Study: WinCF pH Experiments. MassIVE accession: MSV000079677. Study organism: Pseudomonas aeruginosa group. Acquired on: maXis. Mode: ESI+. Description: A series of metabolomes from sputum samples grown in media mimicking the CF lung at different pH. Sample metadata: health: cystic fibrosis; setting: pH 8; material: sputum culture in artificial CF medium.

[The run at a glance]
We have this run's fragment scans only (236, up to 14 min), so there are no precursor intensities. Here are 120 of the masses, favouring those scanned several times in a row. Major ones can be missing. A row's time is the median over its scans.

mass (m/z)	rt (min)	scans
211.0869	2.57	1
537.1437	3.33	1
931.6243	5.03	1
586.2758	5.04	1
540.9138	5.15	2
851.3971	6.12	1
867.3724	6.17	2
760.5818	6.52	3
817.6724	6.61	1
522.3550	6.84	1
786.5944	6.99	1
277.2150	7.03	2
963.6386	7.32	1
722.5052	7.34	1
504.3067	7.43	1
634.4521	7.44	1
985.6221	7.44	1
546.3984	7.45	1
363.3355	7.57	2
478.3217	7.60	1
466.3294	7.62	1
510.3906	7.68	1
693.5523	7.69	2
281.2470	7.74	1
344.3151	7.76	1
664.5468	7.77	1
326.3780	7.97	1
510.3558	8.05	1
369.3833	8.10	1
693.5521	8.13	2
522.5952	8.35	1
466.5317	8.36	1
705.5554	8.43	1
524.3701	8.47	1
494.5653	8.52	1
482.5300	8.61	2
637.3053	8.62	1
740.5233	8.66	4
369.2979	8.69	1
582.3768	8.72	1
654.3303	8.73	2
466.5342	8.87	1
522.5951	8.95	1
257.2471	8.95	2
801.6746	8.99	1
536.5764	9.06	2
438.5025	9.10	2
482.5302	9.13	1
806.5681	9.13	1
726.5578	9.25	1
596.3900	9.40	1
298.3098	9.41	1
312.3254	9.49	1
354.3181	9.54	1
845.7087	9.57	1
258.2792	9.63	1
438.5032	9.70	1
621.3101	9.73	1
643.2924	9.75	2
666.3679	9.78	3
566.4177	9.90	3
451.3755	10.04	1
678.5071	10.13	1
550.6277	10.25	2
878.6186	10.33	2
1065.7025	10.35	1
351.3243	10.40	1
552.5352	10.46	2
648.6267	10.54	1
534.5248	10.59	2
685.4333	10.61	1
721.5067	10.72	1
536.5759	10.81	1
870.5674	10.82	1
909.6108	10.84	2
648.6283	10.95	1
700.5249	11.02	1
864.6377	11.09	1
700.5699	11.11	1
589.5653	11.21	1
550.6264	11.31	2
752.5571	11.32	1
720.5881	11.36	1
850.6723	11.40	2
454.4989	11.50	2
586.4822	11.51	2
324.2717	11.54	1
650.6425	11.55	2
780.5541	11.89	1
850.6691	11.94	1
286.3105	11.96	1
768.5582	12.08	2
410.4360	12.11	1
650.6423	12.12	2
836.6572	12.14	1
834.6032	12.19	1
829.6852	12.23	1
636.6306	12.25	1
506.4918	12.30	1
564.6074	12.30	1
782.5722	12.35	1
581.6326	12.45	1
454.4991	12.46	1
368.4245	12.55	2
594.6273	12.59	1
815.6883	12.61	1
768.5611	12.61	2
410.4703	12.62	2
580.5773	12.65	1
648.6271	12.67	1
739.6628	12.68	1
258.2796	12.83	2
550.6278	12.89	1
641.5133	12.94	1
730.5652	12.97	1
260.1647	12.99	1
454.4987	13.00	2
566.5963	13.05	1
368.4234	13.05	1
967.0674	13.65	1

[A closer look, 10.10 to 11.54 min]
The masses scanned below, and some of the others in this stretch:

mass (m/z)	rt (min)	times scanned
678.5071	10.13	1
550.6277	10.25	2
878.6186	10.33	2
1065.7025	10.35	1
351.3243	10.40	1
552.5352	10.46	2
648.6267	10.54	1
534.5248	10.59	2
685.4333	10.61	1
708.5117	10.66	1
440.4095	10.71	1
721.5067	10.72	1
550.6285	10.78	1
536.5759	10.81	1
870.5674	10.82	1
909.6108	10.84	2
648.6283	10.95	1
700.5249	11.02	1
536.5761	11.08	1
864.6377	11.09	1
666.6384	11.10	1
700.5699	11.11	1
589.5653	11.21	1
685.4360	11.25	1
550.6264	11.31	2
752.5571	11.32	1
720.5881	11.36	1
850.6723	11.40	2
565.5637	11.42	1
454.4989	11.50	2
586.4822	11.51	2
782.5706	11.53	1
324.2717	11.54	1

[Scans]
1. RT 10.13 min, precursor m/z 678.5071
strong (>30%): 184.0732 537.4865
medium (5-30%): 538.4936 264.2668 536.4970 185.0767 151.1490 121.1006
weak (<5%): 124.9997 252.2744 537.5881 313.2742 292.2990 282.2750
Composition C36H73NO8P+; not identified further. (p = 0.99). Likely class: Glycerophospholipids.
Assigned peaks:
- 537.4865 C34H65O4+
- 313.2742 C19H37O3+
- 292.2990 C20H38N+
- 264.2668 C18H34N+
- 184.0732 C5H15NO4P+
- 151.1490 C11H19+
- 124.9997 C2H6O4P+
- 121.1006 C9H13+

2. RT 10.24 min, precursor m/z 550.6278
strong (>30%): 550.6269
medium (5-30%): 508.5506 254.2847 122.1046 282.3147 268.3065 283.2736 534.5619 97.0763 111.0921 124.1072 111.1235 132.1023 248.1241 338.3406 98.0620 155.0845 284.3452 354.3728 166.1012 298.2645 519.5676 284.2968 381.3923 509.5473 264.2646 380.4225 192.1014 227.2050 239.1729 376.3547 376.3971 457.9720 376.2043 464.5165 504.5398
Tentative composition C38H80N+.

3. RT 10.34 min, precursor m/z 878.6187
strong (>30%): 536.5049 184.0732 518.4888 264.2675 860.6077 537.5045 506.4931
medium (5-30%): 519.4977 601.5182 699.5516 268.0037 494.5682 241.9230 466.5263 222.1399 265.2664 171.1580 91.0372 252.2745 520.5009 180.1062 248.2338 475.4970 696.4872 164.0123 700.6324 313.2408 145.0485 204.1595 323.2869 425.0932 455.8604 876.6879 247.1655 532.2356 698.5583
Losses from the precursor: H2O to 860.6077, C6H12O6 to 698.5583. No formula scored well. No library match.

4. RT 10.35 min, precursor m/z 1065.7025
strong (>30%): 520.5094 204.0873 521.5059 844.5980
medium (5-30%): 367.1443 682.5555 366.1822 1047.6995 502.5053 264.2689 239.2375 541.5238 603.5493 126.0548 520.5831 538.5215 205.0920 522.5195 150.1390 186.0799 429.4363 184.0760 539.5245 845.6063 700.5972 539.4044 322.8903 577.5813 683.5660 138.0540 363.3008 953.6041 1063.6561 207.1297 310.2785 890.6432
Likely formula C54H100N2O18 ([M+H]+, ion C54H101N2O18+).

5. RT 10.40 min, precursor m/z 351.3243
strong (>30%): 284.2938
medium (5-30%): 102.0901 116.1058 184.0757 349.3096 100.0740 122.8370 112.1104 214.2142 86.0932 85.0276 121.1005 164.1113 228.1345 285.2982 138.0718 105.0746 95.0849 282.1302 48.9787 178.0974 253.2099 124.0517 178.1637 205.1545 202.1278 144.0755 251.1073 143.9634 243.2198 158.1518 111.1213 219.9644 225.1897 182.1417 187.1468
Low-mass fragments fit 144.0755 C5H10N3O2+, 121.1005 C9H13+, 95.0849 C7H11+, 85.0276 C4H5O2+. No formula scored well. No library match.

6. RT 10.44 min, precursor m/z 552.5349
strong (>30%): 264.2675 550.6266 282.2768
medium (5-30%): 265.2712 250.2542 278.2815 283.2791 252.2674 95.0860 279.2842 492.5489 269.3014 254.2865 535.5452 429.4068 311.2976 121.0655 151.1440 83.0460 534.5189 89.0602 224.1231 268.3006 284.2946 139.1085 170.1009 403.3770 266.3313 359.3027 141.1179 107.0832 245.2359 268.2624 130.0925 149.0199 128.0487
Level 3: Cer 18:1;O2/17:0 | C35H69NO3 | [M+H]+. Double-bond positions are not determined.
Assigned peaks:
- 284.2946 C18H38NO+
- 268.3006 C18H38N+
- 268.2624 C17H34NO+
- 264.2675 C18H34N+
- 252.2674 C17H34N+
- 250.2542 C17H32N+
- 121.0655 C8H9O+
- 95.0860 C7H11+

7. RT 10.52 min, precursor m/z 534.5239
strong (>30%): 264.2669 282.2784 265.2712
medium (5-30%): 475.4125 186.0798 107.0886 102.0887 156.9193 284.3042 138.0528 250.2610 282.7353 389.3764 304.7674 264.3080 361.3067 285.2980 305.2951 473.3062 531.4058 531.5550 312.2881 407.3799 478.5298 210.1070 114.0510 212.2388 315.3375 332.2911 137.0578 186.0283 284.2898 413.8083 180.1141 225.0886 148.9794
Fragments are those of a ceramide. Mass fits Cer 18:1;O2/17:0, C35H69NO3, as [M+H-H2O]+. Double-bond positions are not determined.
Assigned peaks:
- 389.3764 C27H49O+
- 312.2881 C19H38NO2+
- 282.2784 C18H36NO+
- 264.2669 C18H34N+
- 180.1141 C11H16O2+•

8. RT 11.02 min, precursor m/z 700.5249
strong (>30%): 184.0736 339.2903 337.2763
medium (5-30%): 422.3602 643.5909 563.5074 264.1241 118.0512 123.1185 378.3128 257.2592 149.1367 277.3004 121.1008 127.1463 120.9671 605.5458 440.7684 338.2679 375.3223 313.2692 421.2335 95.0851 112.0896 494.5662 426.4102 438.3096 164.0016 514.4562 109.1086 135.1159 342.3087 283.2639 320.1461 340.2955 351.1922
Tentative composition C39H75NO7P+. A better scan would help confirm this. (p = 0.87).
Assigned peaks:
- 605.5458 C39H73O4+
- 494.5662 C34H72N+
- 426.4102 C30H52N+
- 422.3602 C26H48NO3+
- 421.2335 C20H38O7P+
- 351.1922 C16H32O6P+
- 339.2903 C21H39O3+
- 338.2679 C20H36NO3+
- 337.2763 C24H35N+•
- 283.2639 C18H35O2+
- 264.1241 C14H18NO4+
- 184.0736 C5H15NO4P+
- 135.1159 C10H15+
- 121.1008 C9H13+
- 95.0851 C7H11+

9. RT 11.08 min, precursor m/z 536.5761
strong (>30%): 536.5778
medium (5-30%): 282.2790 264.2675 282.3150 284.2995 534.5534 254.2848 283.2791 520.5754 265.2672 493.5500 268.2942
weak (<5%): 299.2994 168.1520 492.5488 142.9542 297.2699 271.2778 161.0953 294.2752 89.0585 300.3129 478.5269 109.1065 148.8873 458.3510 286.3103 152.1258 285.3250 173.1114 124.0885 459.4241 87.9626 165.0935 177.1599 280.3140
Tentative composition C36H74NO+.

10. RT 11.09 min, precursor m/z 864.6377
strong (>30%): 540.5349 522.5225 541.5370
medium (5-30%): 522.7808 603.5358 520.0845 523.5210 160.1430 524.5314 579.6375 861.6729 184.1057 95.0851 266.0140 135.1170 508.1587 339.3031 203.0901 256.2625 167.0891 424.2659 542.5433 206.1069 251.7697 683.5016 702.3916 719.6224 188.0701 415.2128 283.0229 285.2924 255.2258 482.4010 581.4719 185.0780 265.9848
Likely formula C46H89NO13 ([M+H]+, ion C46H90NO13+).

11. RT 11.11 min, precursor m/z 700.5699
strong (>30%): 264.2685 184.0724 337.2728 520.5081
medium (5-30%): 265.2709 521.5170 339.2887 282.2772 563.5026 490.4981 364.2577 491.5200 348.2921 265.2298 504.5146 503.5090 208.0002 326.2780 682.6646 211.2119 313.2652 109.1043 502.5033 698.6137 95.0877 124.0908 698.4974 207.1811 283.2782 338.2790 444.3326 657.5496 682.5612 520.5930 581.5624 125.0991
[M+H]+ of HexCer 18:1;O2/16:0, C40H77NO8 (rule-based lipid annotation).
Assigned peaks:
- 682.5612 C40H76NO7+
- 563.5026 C36H67O4+
- 520.5081 C34H66NO2+
- 504.5146 C34H66NO+
- 491.5200 C34H67O+
- 490.4981 C33H64NO+
- 444.3326 C24H46NO6+
- 339.2887 C21H39O3+
- 337.2728 C21H37O3+
- 282.2772 C18H36NO+
- 264.2685 C18H34N+

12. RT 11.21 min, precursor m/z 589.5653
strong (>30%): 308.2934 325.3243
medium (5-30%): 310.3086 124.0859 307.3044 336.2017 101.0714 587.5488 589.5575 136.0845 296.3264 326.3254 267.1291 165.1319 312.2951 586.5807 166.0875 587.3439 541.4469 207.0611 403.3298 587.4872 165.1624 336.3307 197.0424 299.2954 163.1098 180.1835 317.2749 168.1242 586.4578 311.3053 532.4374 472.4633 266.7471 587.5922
Likely Ethylene dioleamide, CCCCCCCCC=CCCCCCCCC(=O)NCCNC(=O)CCCCCCCC=CCCCCCCCC or a close isomer (C38H72N2O2, [M+H]+).

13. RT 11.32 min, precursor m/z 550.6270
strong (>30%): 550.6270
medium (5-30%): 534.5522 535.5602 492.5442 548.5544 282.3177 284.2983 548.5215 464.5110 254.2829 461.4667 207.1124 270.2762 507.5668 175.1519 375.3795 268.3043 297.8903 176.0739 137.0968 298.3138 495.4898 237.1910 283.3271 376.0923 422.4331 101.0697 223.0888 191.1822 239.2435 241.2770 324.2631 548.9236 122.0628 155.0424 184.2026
Tentative composition C38H80N+.

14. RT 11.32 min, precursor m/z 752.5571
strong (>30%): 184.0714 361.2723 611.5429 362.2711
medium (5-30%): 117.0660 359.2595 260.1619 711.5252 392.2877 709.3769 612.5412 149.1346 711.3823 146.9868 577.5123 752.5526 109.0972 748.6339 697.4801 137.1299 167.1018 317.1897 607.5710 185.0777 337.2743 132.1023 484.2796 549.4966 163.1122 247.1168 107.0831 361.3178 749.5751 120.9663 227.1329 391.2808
Tentative composition C43H79NO7P+.

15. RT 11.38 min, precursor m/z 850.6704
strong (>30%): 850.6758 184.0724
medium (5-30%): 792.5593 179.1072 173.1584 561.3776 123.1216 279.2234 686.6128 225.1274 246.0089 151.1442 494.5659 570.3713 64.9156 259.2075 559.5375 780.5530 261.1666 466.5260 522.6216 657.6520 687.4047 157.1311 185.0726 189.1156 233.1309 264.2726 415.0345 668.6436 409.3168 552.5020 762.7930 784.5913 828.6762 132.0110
ether phosphatidylcholine; PC O-42:5; C50H92NO7P; [M+H]+.
Assigned peaks:
- 850.6758 C50H93NO7P+ (precursor)
- 657.6520 C45H85O2+
- 494.5659 C34H72N+
- 225.1274 C16H17O+
- 189.1156 C12H15NO+•
- 184.0724 C5H15NO4P+
- 179.1072 C11H15O2+

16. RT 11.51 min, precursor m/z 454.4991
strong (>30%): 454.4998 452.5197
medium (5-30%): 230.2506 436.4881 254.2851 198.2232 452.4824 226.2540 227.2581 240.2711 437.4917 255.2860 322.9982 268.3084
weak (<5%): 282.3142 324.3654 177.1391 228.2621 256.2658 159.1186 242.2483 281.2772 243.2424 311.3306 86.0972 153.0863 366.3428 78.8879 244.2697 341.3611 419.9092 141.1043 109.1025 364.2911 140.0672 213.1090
Composition C30H64NO+; not identified further. A better scan would help confirm this.

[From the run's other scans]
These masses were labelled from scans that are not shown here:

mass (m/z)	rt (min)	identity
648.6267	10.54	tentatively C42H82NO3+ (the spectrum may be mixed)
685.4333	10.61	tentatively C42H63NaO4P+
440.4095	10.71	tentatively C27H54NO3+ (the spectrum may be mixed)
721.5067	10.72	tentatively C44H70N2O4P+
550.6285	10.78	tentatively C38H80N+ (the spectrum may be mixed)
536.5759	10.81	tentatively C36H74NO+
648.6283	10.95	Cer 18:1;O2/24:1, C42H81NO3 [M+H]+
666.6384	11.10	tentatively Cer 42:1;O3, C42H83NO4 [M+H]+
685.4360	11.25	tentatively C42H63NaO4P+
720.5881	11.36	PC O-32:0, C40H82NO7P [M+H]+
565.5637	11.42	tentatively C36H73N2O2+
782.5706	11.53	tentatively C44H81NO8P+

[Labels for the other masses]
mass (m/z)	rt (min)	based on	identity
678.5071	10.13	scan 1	C36H73NO8P+
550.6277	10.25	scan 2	tentatively C38H80N+
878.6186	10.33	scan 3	unknown
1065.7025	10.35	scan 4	probably C54H100N2O18 [M+H]+
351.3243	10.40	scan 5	unknown
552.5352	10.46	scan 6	Cer 18:1;O2/17:0, C35H69NO3 [M+H]+
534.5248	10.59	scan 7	Cer 18:1;O2/17:0, C35H69NO3 [M+H-H2O]+
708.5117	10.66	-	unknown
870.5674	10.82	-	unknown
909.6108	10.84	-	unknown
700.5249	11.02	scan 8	tentatively C39H75NO7P+
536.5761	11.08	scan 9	tentatively C36H74NO+
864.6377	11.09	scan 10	probably C46H89NO13 [M+H]+
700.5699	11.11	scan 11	HexCer 18:1;O2/16:0, C40H77NO8 [M+H]+
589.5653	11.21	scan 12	likely Ethylene dioleamide or an isomer, C38H72N2O2 [M+H]+, usually a lab contaminant
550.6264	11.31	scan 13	tentatively C38H80N+
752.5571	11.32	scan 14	tentatively C43H79NO7P+
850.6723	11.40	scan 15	PC O-42:5, C50H92NO7P [M+H]+
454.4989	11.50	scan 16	probably C30H64NO+
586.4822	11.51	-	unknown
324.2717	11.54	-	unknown